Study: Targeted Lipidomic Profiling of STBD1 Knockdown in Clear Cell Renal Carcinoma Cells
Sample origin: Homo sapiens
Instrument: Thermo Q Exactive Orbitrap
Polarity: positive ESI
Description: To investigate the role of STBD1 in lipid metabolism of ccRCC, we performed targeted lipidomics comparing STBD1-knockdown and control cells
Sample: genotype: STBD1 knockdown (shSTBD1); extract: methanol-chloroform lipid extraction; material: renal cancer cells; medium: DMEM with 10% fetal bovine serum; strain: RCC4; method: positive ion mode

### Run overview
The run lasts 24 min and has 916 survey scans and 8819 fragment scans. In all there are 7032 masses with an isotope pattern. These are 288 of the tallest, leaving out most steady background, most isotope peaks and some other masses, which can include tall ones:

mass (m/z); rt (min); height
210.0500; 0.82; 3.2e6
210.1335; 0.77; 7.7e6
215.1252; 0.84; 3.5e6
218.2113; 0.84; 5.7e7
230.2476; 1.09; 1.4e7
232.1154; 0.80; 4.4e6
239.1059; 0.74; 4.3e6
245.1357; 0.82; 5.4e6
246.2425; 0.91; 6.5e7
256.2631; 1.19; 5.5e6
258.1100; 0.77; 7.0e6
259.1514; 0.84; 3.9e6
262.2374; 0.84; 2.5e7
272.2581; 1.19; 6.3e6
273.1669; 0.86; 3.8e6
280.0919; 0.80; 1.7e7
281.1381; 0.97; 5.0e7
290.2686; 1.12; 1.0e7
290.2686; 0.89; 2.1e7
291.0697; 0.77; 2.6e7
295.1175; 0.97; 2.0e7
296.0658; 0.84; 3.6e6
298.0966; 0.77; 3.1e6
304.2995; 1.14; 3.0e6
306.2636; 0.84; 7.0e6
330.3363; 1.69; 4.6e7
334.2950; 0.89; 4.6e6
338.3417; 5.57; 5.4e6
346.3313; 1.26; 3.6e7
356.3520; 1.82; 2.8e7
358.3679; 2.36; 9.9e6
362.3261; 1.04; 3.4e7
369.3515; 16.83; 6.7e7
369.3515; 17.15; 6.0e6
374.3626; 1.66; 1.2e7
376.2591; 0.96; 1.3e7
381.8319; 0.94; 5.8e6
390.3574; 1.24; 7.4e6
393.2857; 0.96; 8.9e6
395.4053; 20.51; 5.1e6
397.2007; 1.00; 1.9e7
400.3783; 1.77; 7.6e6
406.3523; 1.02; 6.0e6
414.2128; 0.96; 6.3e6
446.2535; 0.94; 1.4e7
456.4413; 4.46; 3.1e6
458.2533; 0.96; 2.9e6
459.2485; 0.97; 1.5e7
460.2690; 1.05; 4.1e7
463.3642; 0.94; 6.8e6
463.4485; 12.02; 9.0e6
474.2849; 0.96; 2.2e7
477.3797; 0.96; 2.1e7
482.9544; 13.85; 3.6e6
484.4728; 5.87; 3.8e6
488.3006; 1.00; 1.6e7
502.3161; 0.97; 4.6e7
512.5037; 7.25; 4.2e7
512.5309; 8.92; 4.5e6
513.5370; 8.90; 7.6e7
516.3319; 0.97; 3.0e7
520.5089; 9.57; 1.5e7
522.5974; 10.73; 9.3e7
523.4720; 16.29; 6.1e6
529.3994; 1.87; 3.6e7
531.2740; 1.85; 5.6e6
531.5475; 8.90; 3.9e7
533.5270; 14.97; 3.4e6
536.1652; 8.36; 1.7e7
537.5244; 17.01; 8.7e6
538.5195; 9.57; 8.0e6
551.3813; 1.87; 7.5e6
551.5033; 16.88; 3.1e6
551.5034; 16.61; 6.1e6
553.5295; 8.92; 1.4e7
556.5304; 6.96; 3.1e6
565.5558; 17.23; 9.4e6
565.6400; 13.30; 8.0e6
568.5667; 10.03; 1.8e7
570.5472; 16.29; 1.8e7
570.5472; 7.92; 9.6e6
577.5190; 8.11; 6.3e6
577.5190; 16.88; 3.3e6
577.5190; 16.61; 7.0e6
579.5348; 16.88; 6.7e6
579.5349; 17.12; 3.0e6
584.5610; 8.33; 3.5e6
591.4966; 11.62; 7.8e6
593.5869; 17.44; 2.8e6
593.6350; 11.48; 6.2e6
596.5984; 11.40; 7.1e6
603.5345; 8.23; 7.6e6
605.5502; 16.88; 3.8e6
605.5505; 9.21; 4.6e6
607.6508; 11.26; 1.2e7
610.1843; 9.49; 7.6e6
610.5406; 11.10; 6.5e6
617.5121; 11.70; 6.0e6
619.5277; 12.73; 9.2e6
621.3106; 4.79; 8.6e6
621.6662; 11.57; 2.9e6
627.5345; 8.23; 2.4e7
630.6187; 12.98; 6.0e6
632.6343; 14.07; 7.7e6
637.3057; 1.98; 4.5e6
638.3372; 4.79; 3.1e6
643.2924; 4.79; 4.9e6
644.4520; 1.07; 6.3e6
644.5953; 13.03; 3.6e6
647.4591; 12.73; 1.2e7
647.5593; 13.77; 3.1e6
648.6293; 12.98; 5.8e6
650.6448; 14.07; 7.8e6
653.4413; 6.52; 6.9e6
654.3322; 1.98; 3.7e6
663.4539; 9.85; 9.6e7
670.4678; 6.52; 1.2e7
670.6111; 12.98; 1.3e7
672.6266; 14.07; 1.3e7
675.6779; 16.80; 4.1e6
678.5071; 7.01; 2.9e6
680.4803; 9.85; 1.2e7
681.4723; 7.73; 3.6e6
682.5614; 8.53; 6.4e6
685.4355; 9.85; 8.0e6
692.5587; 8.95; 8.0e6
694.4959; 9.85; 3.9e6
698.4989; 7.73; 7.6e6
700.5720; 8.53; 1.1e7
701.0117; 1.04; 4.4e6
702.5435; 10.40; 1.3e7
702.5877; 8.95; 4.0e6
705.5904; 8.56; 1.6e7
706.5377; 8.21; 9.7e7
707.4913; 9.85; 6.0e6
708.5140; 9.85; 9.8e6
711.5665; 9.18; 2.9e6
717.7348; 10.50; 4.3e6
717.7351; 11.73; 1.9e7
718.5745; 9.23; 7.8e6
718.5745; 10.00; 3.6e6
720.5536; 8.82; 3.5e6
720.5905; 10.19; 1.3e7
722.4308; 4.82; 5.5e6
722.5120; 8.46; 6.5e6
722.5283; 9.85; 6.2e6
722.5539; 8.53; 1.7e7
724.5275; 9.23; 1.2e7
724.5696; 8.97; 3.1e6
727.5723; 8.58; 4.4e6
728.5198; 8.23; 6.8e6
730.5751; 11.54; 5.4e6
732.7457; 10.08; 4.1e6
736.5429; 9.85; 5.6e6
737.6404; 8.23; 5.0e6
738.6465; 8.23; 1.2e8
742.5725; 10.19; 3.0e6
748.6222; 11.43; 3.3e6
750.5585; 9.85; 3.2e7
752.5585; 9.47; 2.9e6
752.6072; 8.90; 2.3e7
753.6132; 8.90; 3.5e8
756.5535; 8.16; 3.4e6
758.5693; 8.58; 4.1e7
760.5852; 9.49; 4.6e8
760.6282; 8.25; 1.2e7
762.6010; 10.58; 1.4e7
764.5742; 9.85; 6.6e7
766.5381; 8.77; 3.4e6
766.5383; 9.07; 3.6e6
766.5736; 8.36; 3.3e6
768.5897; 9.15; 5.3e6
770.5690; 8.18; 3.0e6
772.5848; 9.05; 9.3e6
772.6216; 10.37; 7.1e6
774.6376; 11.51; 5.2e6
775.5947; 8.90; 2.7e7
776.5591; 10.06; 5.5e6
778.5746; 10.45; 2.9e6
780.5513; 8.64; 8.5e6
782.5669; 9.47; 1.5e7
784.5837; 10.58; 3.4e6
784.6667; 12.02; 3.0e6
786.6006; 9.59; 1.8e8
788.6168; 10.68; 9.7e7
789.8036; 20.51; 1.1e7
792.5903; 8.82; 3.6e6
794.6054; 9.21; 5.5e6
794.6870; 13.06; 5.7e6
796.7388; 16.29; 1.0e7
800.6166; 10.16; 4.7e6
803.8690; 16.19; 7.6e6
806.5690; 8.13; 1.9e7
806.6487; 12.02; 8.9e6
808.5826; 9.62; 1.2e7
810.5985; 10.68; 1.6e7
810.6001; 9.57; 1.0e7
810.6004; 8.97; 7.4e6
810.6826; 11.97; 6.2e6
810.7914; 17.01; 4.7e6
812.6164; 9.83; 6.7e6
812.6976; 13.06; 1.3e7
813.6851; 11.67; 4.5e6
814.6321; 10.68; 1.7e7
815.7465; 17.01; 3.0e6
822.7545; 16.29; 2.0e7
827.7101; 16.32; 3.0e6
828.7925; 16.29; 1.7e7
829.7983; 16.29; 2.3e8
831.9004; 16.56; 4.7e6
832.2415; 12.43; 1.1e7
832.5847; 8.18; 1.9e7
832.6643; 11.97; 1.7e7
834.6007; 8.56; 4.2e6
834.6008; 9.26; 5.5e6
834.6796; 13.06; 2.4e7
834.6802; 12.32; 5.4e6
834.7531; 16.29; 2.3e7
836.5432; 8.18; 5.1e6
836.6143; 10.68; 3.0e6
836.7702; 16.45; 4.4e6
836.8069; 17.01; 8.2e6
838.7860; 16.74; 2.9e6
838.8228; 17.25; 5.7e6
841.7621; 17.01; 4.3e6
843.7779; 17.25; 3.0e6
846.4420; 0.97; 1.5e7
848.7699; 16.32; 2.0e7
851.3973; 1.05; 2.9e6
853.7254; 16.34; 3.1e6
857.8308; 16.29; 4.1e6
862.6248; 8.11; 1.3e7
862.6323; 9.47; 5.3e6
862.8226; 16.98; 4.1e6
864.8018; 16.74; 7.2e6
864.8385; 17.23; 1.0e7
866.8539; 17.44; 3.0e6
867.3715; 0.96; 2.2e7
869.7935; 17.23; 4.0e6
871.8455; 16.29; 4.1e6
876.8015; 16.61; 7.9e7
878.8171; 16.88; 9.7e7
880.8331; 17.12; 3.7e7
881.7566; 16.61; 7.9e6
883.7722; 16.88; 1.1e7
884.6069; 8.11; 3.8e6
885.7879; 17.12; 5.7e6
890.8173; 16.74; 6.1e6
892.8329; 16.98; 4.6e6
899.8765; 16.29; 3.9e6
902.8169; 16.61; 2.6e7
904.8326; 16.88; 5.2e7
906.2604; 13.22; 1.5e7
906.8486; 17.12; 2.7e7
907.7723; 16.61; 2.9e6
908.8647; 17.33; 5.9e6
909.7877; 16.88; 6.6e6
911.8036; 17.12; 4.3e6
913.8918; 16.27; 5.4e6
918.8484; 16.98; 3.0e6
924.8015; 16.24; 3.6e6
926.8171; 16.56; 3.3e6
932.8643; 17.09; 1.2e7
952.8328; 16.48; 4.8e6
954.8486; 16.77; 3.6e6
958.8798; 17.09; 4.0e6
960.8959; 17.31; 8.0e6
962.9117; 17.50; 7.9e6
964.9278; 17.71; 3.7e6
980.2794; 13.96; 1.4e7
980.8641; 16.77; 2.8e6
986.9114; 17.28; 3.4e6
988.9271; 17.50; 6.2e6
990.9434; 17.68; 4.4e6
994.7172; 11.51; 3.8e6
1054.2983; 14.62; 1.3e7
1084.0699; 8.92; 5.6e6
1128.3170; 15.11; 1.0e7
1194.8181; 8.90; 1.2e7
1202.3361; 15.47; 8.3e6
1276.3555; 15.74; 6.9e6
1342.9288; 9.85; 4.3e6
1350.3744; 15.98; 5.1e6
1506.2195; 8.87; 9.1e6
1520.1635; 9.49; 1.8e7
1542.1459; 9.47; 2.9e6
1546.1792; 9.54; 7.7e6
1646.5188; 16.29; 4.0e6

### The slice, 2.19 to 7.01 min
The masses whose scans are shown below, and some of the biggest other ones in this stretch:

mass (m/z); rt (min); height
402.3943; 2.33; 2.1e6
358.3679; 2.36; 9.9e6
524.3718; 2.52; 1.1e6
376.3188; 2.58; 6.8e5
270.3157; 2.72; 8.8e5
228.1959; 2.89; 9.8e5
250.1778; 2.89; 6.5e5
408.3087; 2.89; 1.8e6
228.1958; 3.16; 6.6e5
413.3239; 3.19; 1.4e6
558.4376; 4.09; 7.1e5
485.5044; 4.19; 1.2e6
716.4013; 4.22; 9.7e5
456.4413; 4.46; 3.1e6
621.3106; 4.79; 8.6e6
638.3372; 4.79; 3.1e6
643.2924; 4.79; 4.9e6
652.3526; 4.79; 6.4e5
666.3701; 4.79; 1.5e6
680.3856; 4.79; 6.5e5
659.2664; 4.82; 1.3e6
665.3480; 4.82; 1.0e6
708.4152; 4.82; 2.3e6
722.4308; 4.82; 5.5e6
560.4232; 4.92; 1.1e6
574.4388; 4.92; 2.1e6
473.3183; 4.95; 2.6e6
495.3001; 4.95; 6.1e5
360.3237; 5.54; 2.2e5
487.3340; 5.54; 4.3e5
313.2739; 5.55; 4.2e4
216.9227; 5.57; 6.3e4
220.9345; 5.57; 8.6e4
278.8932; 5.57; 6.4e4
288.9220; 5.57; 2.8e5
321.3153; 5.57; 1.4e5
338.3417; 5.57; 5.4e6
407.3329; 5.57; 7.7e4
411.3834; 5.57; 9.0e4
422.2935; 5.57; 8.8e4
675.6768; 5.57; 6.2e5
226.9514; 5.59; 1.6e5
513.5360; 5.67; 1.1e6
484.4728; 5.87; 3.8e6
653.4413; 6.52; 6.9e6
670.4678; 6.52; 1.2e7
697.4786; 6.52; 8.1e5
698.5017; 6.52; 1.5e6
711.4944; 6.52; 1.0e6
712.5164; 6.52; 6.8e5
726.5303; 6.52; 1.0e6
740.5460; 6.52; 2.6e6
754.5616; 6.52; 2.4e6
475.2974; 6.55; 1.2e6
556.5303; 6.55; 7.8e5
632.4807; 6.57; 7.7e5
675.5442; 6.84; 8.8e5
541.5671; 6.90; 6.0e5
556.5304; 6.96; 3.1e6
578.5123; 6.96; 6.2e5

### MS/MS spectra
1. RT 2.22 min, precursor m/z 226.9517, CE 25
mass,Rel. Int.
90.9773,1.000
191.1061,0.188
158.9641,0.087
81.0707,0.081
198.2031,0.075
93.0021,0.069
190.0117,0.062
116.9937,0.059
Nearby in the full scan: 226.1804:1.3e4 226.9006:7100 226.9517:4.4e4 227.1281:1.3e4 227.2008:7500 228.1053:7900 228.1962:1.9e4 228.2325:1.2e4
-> Reads as salt cluster ion. The spectrum may be mixed.

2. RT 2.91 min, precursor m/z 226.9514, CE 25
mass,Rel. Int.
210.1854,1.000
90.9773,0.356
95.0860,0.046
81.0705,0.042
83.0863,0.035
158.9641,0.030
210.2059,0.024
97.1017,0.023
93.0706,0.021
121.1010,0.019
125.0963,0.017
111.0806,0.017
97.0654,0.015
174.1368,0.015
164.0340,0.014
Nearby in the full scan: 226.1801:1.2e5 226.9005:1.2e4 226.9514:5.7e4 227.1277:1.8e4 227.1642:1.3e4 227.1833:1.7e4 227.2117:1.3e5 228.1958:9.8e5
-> Reads as salt cluster ion. A better scan would help confirm this. The spectrum may be mixed.

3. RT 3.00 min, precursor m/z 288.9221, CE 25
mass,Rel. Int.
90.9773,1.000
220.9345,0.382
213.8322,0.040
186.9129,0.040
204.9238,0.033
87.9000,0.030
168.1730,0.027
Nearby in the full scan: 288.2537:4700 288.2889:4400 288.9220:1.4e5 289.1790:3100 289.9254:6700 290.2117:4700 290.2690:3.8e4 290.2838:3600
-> Reads as inorganic or metal-containing ion.

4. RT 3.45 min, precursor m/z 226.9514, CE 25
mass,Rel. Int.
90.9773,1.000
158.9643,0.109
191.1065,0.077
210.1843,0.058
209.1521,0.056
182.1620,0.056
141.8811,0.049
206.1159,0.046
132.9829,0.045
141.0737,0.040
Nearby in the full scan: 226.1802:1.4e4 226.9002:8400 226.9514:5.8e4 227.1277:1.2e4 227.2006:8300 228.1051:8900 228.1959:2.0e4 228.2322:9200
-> Reads as salt cluster ion.

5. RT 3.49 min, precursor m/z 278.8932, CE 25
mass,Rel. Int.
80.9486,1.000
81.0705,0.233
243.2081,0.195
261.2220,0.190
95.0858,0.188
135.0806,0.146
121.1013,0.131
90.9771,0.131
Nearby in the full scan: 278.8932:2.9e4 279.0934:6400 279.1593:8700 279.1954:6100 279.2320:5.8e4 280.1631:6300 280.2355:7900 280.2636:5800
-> No confident formula. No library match. The spectrum may be mixed.

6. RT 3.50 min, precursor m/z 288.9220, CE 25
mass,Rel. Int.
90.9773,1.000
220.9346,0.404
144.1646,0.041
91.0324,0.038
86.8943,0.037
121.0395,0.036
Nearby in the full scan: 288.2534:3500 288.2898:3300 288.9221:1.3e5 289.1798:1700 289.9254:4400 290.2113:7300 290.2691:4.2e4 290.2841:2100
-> Reads as inorganic or metal-containing ion.

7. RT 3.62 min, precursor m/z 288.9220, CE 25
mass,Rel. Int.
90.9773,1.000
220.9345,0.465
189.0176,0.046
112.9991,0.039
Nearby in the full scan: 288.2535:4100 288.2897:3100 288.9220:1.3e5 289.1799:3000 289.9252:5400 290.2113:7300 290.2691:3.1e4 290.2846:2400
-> Reads as inorganic or metal-containing ion.

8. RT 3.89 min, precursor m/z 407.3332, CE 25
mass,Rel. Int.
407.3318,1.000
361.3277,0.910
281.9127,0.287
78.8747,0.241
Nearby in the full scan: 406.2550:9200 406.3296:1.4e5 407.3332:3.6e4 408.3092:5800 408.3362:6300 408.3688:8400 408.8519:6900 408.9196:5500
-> Ion formula probably C23H45NNaO3+. What was isolated is the M+1 isotope of that ion.

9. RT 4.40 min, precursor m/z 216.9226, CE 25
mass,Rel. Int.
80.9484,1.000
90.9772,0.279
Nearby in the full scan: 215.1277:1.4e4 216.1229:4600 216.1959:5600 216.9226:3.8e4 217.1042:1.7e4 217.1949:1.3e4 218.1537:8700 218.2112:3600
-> Probably not a sample metabolite as such: salt cluster ion, C2H2O4ClNa4+.

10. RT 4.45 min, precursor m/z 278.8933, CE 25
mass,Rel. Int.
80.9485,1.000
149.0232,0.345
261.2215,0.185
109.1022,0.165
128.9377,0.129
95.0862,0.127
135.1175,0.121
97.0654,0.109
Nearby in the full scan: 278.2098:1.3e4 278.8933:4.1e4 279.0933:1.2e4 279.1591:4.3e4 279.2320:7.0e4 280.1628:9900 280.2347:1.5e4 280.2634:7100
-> Reads as inorganic or metal-containing ion. A better scan would help confirm this. The spectrum may be mixed.

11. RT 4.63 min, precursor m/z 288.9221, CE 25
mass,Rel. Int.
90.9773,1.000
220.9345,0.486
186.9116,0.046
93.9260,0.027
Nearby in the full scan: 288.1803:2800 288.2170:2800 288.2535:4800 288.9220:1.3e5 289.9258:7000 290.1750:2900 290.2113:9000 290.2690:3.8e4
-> Reads as inorganic or metal-containing ion.

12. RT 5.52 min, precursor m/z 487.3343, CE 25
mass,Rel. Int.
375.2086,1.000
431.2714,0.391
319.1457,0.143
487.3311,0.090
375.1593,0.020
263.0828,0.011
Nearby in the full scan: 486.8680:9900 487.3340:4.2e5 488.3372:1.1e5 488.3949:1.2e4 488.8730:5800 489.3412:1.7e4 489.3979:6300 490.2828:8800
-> Likely formula C30H47O3P ([M+H]+, ion C30H48O3P+).

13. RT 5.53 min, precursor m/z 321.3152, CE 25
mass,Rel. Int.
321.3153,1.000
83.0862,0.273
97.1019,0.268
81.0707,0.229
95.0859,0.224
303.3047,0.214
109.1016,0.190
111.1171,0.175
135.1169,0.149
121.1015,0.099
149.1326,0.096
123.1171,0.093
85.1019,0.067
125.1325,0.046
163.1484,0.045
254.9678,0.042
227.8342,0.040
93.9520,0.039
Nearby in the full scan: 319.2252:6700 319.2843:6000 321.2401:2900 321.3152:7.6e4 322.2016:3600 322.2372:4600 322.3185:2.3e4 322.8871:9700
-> Ion formula C22H41O+; adduct and structure open. Class: Fatty Acyls. May be an in-source fragment.
Peak assignments: 321.3153 C22H41O+ precursor; 163.1484 C12H19+ (C10H22O lost); 149.1326 C11H17+ (C11H24O lost); 135.1169 C10H15+ (C12H26O lost); 125.1325 C9H17+ (C13H24O lost); 123.1171 C9H15+ (C13H26O lost); 121.1015 C9H13+; 111.1171 C8H15+; 109.1016 C8H13+; 97.1019 C7H13+; 95.0859 C7H11+; 85.1019 C6H13+; 83.0862 C6H11+; 81.0707 C6H9+

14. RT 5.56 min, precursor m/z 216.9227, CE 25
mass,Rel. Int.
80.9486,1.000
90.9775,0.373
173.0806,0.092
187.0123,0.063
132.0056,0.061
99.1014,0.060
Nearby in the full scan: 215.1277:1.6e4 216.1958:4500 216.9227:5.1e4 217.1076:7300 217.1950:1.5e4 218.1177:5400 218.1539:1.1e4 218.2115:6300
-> Probably not a sample metabolite as such: salt cluster ion, C2O2ClF3Na3+.

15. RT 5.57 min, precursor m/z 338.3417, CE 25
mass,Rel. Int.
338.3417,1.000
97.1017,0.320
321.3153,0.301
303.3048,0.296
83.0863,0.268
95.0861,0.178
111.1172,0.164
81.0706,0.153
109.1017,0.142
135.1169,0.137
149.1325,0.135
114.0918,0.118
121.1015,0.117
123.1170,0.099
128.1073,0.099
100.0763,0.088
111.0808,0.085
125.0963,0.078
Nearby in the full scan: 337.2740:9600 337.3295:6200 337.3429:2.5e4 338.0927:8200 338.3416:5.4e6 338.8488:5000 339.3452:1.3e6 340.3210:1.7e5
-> Ion formula C22H44NO+; adduct and structure open. Class: Fatty Acyls. May be an in-source fragment.
Peak assignments: 338.3417 C22H44NO+ precursor; 149.1325 C11H17+; 135.1169 C10H15+; 128.1073 C7H14NO+; 125.0963 C8H13O+; 123.1170 C9H15+; 121.1015 C9H13+; 114.0918 C6H12NO+; 111.1172 C8H15+; 111.0808 C7H11O+; 109.1017 C8H13+; 100.0763 C5H10NO+; 97.1017 C7H13+; 95.0861 C7H11+; 83.0863 C6H11+; 81.0706 C6H9+

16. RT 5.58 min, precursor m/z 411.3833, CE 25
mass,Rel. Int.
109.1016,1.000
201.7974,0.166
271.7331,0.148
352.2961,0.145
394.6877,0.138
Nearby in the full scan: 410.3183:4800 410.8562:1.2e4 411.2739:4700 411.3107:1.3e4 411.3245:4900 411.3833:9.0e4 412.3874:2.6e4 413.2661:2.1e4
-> Ion formula probably C26H51O3+.
Peak assignments: 109.1016 C8H13+
Possible structures for C26H50O3 [M+H]+ (probability): 0.21 4-(oxolan-2-yl)butan-2-yl octadecanoate, CCCCCCCCCCCCCCCCCC(=O)OC(C)CCC1CCCO1; 0.05 octyl (Z,12R)-12-hydroxyoctadec-9-enoate, CCCCCCCCOC(=O)CCCCCCCC=CCC(O)CCCCCC; 0.05 6-(oxiran-2-yl)hexyl octadecanoate, CCCCCCCCCCCCCCCCCC(=O)OCCCCCCC1CO1; 0.69 something else

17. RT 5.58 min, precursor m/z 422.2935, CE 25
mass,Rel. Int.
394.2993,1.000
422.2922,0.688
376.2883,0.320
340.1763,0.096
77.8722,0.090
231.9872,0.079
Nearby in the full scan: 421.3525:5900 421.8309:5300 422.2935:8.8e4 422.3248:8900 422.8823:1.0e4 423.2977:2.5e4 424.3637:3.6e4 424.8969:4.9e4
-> Losses from the precursor: CO to 394.2993. Ranked ion formulas (unconfirmed): C23H41N3O2P+, score 0.17. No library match.

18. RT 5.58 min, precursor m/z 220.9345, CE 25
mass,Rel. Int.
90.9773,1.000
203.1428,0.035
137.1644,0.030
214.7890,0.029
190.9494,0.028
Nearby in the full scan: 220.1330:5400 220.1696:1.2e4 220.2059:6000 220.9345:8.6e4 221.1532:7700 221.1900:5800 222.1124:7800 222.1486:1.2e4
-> Reads as inorganic or metal-containing ion.

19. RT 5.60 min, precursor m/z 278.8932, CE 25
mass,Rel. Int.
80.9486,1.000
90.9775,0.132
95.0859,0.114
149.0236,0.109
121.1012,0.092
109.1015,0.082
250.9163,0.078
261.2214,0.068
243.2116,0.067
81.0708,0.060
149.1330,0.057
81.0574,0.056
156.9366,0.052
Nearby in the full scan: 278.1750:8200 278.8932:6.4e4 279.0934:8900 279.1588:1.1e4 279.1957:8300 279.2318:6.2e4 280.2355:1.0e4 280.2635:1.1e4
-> Reads as inorganic or metal-containing ion. A better scan would help confirm this. The spectrum may be mixed.

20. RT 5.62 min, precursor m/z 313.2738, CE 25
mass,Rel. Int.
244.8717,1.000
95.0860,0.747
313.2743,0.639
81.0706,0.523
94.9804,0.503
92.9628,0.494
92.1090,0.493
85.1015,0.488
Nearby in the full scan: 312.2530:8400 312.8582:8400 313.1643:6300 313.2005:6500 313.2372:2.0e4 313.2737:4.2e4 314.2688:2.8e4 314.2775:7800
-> Ion formula probably C19H37O3+. Some main peaks are unassigned, so the spectrum may be mixed.

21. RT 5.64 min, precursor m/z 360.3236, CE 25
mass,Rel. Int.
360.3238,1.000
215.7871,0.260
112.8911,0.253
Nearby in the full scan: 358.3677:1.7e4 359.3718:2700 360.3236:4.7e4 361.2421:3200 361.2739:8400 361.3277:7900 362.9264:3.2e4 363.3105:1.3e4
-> Appears at about the same time as scan 15, and the two masses fit one molecule, C22H43NO, as [M+H]+ there and [M+Na]+ here. That would make the ion C22H43NNaO+.

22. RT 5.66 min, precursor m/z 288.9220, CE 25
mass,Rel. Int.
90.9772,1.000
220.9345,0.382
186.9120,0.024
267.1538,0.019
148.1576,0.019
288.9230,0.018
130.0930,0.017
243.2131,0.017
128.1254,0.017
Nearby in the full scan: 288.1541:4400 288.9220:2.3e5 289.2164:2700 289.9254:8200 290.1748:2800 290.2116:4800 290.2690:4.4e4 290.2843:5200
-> Reads as inorganic or metal-containing ion.

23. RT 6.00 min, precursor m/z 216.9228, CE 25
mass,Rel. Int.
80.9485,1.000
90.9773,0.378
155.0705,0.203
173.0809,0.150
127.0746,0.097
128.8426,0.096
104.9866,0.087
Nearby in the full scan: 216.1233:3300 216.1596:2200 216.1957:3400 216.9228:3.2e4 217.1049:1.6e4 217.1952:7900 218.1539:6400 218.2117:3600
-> Probably not a sample metabolite as such: salt cluster ion, C2H2O4ClNa4+.

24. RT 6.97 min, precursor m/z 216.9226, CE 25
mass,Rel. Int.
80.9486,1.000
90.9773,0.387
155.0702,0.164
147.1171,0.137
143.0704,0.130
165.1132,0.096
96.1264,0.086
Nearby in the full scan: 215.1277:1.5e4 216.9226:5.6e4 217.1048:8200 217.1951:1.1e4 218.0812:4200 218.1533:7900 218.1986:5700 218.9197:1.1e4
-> Probably not a sample metabolite as such: salt cluster ion, C2H2O4ClNa4+.

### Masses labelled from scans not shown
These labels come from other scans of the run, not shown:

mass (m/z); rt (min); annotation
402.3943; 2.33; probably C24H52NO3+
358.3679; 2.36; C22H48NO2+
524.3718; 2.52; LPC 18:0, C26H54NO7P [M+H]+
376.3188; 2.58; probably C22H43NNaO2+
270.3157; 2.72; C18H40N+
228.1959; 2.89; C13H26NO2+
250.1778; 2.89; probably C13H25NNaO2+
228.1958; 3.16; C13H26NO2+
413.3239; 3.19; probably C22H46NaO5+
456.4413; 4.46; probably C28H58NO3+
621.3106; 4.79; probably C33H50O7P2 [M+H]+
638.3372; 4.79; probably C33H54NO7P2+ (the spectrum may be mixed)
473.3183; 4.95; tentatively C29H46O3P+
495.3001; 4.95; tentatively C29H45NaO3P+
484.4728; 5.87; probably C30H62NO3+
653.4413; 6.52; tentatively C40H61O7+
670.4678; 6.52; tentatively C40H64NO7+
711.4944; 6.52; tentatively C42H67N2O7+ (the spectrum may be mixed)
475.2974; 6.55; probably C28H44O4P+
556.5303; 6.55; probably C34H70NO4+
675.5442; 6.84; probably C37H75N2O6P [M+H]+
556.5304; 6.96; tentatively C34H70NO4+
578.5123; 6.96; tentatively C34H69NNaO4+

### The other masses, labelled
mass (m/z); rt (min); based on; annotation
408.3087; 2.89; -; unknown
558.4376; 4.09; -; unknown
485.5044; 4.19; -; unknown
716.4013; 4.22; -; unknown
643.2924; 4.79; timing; probably [M+Na]+ of the molecule that gives 621.3106 (C33H50O7P2)
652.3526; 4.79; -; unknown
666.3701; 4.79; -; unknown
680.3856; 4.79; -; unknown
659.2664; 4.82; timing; probably [M+K]+ of the molecule that gives 621.3106 (C33H50O7P2)
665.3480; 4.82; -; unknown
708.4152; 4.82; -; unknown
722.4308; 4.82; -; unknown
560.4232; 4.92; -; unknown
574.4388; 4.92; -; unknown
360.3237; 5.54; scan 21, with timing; probably [M+Na]+ of the molecule that gives 338.3417 (C22H43NO)
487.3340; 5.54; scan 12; probably C30H47O3P [M+H]+
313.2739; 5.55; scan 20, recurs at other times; tentatively C19H37O3+ (the spectrum may be mixed) (perhaps background, or a peak's tail)
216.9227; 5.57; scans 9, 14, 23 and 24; probably a salt cluster ion
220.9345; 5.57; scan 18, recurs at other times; probably an inorganic or metal-containing ion (perhaps background, or a peak's tail)
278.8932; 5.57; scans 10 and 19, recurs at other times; probably an inorganic or metal-containing ion (perhaps background, or a peak's tail)
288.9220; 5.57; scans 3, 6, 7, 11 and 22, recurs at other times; probably an inorganic or metal-containing ion (perhaps background, or a peak's tail)
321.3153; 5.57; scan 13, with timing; probably [M+H-NH3]+ of the molecule that gives 338.3417 (C22H43NO)
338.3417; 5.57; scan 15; C22H44NO+, which with 360.3237, 675.6768 and 321.3153 fits [M+H]+ of C22H43NO
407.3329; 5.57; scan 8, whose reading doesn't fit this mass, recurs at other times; unknown (perhaps background, or a peak's tail)
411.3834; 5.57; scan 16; tentatively C26H51O3+
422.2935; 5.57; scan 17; unknown
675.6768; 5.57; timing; probably [2M+H]+ of the molecule that gives 338.3417 (C22H43NO)
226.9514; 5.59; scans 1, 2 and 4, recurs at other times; probably a salt cluster ion (perhaps background, or a peak's tail)
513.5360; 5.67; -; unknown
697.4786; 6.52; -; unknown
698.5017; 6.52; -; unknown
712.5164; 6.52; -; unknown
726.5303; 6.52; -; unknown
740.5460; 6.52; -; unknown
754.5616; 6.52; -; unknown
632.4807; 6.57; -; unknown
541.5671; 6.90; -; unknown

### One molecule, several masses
- At 4.79 min, 3 masses probably come from one molecule, C33H50O7P2: 621.3106 [M+H]+, 643.2924 [M+Na]+ and 659.2664 [M+K]+.
- At 5.57 min, 4 masses probably come from one molecule, C22H43NO: 338.3417 [M+H]+, 360.3237 [M+Na]+, 675.6768 [2M+H]+ and 321.3153 [M+H-NH3]+.